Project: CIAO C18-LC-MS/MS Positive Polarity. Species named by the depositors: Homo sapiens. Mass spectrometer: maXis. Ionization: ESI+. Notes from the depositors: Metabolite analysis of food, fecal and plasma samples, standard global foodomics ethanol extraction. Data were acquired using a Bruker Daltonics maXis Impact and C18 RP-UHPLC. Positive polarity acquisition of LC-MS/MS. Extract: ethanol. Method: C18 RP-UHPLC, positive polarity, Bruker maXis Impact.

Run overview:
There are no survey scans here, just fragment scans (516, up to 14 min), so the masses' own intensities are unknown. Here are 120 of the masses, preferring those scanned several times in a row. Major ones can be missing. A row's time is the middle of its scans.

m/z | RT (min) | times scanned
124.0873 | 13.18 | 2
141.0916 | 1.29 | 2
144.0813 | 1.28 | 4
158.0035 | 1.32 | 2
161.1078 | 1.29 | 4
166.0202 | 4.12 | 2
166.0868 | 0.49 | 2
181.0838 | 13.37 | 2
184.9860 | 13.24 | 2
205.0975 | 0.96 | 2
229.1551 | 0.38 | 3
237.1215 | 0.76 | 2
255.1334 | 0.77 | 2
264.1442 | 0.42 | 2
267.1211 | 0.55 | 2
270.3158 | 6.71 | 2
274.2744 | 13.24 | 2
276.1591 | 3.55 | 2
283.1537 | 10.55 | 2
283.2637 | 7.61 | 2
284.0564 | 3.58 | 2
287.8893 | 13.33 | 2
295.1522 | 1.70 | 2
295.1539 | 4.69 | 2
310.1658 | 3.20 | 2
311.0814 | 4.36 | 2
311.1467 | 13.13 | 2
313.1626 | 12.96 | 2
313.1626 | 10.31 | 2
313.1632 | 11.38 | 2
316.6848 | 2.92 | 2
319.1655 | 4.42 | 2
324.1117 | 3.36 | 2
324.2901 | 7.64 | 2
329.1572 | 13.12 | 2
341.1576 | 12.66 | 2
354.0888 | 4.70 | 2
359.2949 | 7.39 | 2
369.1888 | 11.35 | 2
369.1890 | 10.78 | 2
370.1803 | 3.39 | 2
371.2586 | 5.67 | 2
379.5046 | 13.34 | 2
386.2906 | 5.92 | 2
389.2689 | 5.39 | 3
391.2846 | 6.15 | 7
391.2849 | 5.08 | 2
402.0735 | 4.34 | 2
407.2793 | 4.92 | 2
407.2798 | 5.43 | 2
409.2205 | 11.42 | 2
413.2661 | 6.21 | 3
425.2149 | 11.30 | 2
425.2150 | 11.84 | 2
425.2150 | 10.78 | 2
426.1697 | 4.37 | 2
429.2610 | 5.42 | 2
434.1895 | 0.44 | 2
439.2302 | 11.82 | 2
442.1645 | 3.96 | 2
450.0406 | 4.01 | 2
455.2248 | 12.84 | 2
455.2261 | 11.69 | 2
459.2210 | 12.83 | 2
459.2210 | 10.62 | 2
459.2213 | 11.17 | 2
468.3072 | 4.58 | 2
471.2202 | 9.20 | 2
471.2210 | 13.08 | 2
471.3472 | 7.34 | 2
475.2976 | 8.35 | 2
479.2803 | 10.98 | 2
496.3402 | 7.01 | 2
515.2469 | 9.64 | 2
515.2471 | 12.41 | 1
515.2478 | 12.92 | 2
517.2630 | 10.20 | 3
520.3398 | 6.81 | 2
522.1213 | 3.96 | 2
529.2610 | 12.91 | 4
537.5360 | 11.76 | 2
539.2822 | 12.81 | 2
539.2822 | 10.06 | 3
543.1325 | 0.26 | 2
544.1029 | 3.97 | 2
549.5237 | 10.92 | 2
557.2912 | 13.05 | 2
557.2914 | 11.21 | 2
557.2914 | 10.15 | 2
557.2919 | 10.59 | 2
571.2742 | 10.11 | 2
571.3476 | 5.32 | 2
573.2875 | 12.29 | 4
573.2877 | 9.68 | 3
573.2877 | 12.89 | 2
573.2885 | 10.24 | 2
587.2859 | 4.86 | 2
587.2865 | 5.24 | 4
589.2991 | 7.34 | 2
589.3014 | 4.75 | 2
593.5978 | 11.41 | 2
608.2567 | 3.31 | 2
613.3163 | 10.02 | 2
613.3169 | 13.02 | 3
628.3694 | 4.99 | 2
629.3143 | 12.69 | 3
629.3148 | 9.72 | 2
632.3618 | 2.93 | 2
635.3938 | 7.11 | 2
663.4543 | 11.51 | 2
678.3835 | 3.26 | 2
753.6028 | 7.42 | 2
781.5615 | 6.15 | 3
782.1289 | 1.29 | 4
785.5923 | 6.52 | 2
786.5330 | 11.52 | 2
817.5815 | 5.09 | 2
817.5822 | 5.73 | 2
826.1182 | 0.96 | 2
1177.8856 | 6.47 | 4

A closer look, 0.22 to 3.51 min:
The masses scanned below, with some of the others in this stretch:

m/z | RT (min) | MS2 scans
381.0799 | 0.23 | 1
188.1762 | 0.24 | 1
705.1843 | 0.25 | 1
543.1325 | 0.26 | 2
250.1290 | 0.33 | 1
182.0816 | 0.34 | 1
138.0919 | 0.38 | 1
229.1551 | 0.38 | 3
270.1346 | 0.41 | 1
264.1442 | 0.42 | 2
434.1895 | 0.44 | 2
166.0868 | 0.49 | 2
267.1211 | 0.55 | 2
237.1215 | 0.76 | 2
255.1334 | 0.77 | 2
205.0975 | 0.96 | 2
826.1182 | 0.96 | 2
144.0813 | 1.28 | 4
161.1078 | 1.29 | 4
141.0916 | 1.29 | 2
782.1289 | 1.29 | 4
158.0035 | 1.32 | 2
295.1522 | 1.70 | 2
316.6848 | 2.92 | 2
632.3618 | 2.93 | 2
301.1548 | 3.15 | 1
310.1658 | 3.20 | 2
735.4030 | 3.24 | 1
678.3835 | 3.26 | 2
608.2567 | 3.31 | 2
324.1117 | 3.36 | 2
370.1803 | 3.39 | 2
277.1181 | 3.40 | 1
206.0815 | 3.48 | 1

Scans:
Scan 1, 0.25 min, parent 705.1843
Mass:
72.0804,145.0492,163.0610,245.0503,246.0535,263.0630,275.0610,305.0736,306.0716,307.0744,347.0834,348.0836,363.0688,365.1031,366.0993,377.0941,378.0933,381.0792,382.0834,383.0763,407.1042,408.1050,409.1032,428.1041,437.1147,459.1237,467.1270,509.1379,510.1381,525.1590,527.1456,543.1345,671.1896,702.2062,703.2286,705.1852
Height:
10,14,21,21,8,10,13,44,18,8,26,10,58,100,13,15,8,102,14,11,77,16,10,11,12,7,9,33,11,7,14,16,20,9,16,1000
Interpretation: Likely formula C27H38O20 ([M+Na]+, ion C27H38NaO20+). This scan alone may not settle the call.
Assigned peaks:
705.1852: precursor
543.1345: C21H28NaO15+
527.1456: C16H31O19+
525.1590: C22H30NaO13+
510.1381: C21H27NaO13+•
509.1379: C16H29O18+
467.1270: C14H27O17+
437.1147: C13H25O16+
407.1042: C12H23O15+
381.0792: C15H18NaO10+
365.1031: C21H17O6+
363.0688: C15H16NaO9+
306.0716: C13H15NaO7+•
305.0736: C8H17O12+
275.0610: C7H15O11+
263.0630: C6H15O11+
245.0503: C6H13O10+
163.0610: C6H11O5+
145.0492: C6H9O4+

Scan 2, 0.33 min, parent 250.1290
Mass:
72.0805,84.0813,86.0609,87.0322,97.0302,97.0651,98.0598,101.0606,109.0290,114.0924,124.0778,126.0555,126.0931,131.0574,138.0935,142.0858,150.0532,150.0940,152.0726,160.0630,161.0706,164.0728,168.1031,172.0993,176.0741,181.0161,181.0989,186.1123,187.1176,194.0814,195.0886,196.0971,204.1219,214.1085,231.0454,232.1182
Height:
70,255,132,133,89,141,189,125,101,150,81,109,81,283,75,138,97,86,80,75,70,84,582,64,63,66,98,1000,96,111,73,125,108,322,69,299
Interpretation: Likely formula C10H19NO6 ([M+H]+, ion C10H20NO6+).
Assigned peaks:
232.1182: C10H18NO5+ (H2O lost)
214.1085: C10H16NO4+ (2 H2O lost)
196.0971: C10H14NO3+ (3 H2O lost)
186.1123: C9H16NO3+ (CH2O2 + H2O lost)
168.1031: C9H14NO2+
142.0858: C7H12NO2+
126.0555: C6H8NO2+
114.0924: C6H12NO+
109.0290: C6H5O2+
101.0606: C5H9O2+
98.0598: C5H8NO+
97.0651: C6H9O+
86.0609: C4H8NO+
84.0813: C5H10N+
72.0805: C4H10N+
Ranked candidates for C10H19NO6 [M+H]+:
O=C(O)CCCCNCC(=O)C(O)C(O)CO (in silico), p=6%
O=C(O)CCCCNCC1(O)OCC(O)C1O, p=5%
not listed, p=89%

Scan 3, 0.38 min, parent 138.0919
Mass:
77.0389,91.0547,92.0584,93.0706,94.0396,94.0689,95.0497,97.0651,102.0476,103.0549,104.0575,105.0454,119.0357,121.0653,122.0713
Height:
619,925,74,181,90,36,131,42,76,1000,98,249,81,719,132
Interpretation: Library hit: Tyramine; C8H11NO; [M+H]+; NCCc1ccc(O)cc1. No standard was run, so an isomer is possible. Compound class: Benzenoids / Benzene and substituted derivatives.
Assigned peaks:
121.0653: C8H9O+ (NH3 lost)
103.0549: C8H7+ (H2O + NH3 lost)
95.0497: C6H7O+ (C2H5N lost)
93.0706: C7H9+ (CH3NO lost)
91.0547: C7H7+ benzyl/tropylium
77.0389: C6H5+ phenyl

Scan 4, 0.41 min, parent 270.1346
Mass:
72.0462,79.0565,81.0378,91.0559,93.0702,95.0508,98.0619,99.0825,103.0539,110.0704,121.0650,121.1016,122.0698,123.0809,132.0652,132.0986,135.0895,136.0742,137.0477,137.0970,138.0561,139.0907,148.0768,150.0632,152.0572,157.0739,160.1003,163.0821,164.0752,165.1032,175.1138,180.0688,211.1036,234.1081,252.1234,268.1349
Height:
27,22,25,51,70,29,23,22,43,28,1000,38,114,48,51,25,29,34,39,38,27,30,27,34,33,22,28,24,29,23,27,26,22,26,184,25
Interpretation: Likely formula C13H19NO5 ([M+H]+, ion C13H20NO5+). Likely class: Phenols.
Assigned peaks:
252.1234: C13H18NO4+ (H2O lost)
132.0652: C5H10NO3+
121.0650: C8H9O+
103.0539: C8H7+
93.0702: C7H9+

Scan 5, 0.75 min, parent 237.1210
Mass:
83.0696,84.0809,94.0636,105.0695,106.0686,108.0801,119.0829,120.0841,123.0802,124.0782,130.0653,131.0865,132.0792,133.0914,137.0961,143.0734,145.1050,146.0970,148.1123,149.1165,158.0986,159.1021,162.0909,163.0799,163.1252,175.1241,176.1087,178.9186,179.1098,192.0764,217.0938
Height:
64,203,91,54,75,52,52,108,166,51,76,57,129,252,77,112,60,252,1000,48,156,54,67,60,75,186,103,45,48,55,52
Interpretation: Low-mass fragments fit 84.0809 C5H10N+. Commonly read as 84.0809 (lysine or pipecolate immonium), though other structures fit.

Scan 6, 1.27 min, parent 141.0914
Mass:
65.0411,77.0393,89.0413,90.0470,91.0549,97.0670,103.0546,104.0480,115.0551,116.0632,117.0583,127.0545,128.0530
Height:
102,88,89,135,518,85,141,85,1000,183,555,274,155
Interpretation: Not annotated.

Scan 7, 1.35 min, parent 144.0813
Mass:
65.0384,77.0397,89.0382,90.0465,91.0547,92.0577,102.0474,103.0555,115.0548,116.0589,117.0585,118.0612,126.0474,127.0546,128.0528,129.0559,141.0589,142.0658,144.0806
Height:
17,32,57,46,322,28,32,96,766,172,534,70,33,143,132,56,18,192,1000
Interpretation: The ion is C10H10N+. Likely class: Indoles and derivatives.
Assigned peaks:
144.0806: precursor
127.0546: C10H7+ (NH3 lost)
117.0585: C8H7N+•
115.0548: C9H7+ (CH3N lost)
103.0555: C8H7+ (C2H3N lost)
91.0547: C7H7+ (C3H3N lost)
89.0382: C7H5+ (C3H5N lost)
77.0397: C6H5+ (C4H5N lost)

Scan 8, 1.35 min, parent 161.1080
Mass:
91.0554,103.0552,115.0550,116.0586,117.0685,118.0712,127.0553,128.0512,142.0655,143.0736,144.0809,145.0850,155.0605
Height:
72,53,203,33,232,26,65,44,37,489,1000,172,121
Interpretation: The ion is C10H13N2+. Likely class: Indoles and derivatives.
Assigned peaks:
144.0809: C10H10N+ (NH3 lost)
143.0736: C10H9N+•
115.0550: C9H7+ (CH6N2 lost)
103.0552: C8H7+ (C2H6N2 lost)
91.0554: C7H7+ (C3H6N2 lost)

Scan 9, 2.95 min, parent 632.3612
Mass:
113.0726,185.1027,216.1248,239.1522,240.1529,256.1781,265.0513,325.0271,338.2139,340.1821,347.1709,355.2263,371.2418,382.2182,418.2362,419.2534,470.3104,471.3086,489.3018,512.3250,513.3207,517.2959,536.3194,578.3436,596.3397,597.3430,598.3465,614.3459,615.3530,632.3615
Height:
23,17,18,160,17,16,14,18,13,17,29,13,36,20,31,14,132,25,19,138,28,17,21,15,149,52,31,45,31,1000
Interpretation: Precursor loses 2 H2O to 596.3397, C6H10O5 to 470.3104.

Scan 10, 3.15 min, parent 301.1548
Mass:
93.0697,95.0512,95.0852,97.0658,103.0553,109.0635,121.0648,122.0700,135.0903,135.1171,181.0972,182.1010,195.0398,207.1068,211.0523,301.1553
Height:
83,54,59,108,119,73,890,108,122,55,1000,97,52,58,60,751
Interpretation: Likely formula C17H20N2O3 ([M+H]+, ion C17H21N2O3+).
Assigned peaks:
301.1553: precursor
181.0972: C9H13N2O2+
135.1171: C10H15+
121.0648: C8H9O+
103.0553: C8H7+
97.0658: C6H9O+
95.0852: C7H11+
93.0697: C7H9+

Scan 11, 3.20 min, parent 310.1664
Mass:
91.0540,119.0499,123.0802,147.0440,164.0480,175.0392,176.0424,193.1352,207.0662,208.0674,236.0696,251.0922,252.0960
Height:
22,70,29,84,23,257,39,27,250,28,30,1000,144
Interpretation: C16H24NO5, seen as [M]+. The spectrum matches Sinapine, COc1cc(C=CC(=O)OCC[N+](C)(C)C)cc(OC)c1O (MSI level 2). Belongs to Cinnamic acids and derivatives.
Assigned peaks:
251.0922: C13H15O5+ (*CCOC(=O)C=Cc1cc(OC)c(O)c(OC)c1)
207.0662: C11H11O4+ (*C(=O)C=Cc1cc(OC)c(O)c(OC)c1)
147.0440: C9H7O2+ coumaroyl acylium
119.0499: C8H7O+

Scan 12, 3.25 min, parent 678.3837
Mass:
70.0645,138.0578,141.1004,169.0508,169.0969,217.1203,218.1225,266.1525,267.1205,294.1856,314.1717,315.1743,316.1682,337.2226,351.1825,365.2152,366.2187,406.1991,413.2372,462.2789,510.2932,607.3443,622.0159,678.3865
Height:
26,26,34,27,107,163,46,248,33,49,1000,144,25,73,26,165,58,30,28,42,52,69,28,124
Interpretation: Likely formula C32H51N7O9 ([M+H]+, ion C32H52N7O9+). Likely class: Polypeptides.
Assigned peaks:
678.3865: precursor
510.2932: C24H40N5O7+
365.2152: C13H29N6O6+
337.2226: C16H33O7+
314.1717: C14H24N3O5+
294.1856: C20H24NO+
217.1203: C10H13N6+
Ranked candidates for C32H51N7O9 [M+H]+:
CC(N)C(=O)N1CCCC1C(=O)N1CCCC1C(=O)NC(C(=O)N1CCCC1C(=O)N1CCCC1C(=O)NC(C(=O)O)C(C)O)C(C)C (in silico), p=20%
not listed, p=80%

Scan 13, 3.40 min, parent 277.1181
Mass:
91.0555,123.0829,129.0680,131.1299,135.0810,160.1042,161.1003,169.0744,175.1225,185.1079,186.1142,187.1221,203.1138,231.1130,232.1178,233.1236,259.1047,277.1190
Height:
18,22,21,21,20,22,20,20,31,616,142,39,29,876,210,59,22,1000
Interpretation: Precursor loses CH2O2 to 231.1130. Ranked ion formulas (unconfirmed): C14H17N2O4+, score 0.89. The first would be C14H16N2O4 as [M+H]+. Under C14H17N2O4+: fragments: 231.1130 C13H15N2O2+, 185.1079 C12H13N2+.

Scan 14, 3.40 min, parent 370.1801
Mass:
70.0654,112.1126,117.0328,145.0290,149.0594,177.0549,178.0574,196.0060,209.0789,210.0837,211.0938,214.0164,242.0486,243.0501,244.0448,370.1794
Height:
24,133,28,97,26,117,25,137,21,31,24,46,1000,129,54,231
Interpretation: [M+H]+ of C17H27N3O4S. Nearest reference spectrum Amisulpride, c1(OC)cc(N)c(S(=O)(=O)CC)cc1C(=O)NCC1CCCN1CC; the fit is partial, so an isomer is as likely. Belongs to Benzenoids / Benzene and substituted derivatives.
Assigned peaks:
370.1794: precursor
242.0486: C10H12NO4S+
112.1126: C7H14N+

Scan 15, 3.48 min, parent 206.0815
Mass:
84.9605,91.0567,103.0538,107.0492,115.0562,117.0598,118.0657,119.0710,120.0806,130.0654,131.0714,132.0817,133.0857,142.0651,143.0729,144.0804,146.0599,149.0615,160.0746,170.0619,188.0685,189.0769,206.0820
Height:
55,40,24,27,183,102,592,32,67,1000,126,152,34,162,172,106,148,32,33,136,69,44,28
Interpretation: Neutral formula C11H11NO3 ([M+H]+); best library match Indolelactic acid, SMILES O=C(O)C(O)Cc1c[nH]c2ccccc12. (Organoheterocyclic compounds > Indoles and derivatives).
Assigned peaks:
206.0820: precursor
146.0599: C9H8NO+ (C2H4O2 lost)
144.0804: C10H10N+ (CH2O3 lost)
143.0729: C10H9N+•
142.0651: C10H8N+ (CH2O2 + H2O lost)
132.0817: C9H10N+ (*Cc1c[nH]c2ccccc12)
130.0654: C9H8N+ indolylmethyl (quinolinium)
118.0657: C8H8N+ (*c1c[nH]c2ccccc12)
103.0538: C8H7+

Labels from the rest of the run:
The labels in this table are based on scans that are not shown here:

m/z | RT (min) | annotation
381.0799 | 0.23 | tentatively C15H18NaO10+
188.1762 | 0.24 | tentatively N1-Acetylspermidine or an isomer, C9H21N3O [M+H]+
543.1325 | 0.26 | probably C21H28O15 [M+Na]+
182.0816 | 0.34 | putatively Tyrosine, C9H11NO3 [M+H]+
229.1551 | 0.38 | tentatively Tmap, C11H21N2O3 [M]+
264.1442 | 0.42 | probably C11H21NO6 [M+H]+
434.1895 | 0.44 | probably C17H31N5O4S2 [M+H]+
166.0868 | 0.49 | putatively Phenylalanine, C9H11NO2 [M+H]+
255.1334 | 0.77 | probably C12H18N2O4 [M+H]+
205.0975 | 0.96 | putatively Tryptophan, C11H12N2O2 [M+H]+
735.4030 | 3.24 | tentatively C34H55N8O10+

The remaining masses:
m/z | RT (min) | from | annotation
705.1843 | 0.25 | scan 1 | probably C27H38O20 [M+Na]+
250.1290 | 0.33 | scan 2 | probably C10H19NO6 [M+H]+
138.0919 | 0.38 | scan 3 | putatively Tyramine, C8H11NO [M+H]+
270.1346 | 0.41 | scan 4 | probably C13H19NO5 [M+H]+
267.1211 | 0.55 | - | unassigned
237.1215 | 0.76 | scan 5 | unassigned
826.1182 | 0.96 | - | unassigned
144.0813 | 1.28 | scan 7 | C10H10N+
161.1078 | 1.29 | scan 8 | C10H13N2+
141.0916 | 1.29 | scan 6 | unassigned
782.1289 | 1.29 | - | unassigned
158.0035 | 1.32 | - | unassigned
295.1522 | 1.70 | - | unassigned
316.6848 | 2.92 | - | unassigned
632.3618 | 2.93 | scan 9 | unassigned
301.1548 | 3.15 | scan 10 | probably C17H20N2O3 [M+H]+
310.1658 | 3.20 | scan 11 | putatively Sinapine, C16H24NO5 [M]+
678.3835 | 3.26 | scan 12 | probably C32H51N7O9 [M+H]+
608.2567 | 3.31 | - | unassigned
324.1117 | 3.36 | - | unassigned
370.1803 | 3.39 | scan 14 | tentatively Amisulpride or an isomer, C17H27N3O4S [M+H]+
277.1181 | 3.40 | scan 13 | unassigned
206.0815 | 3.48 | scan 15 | putatively Indolelactic acid, C11H11NO3 [M+H]+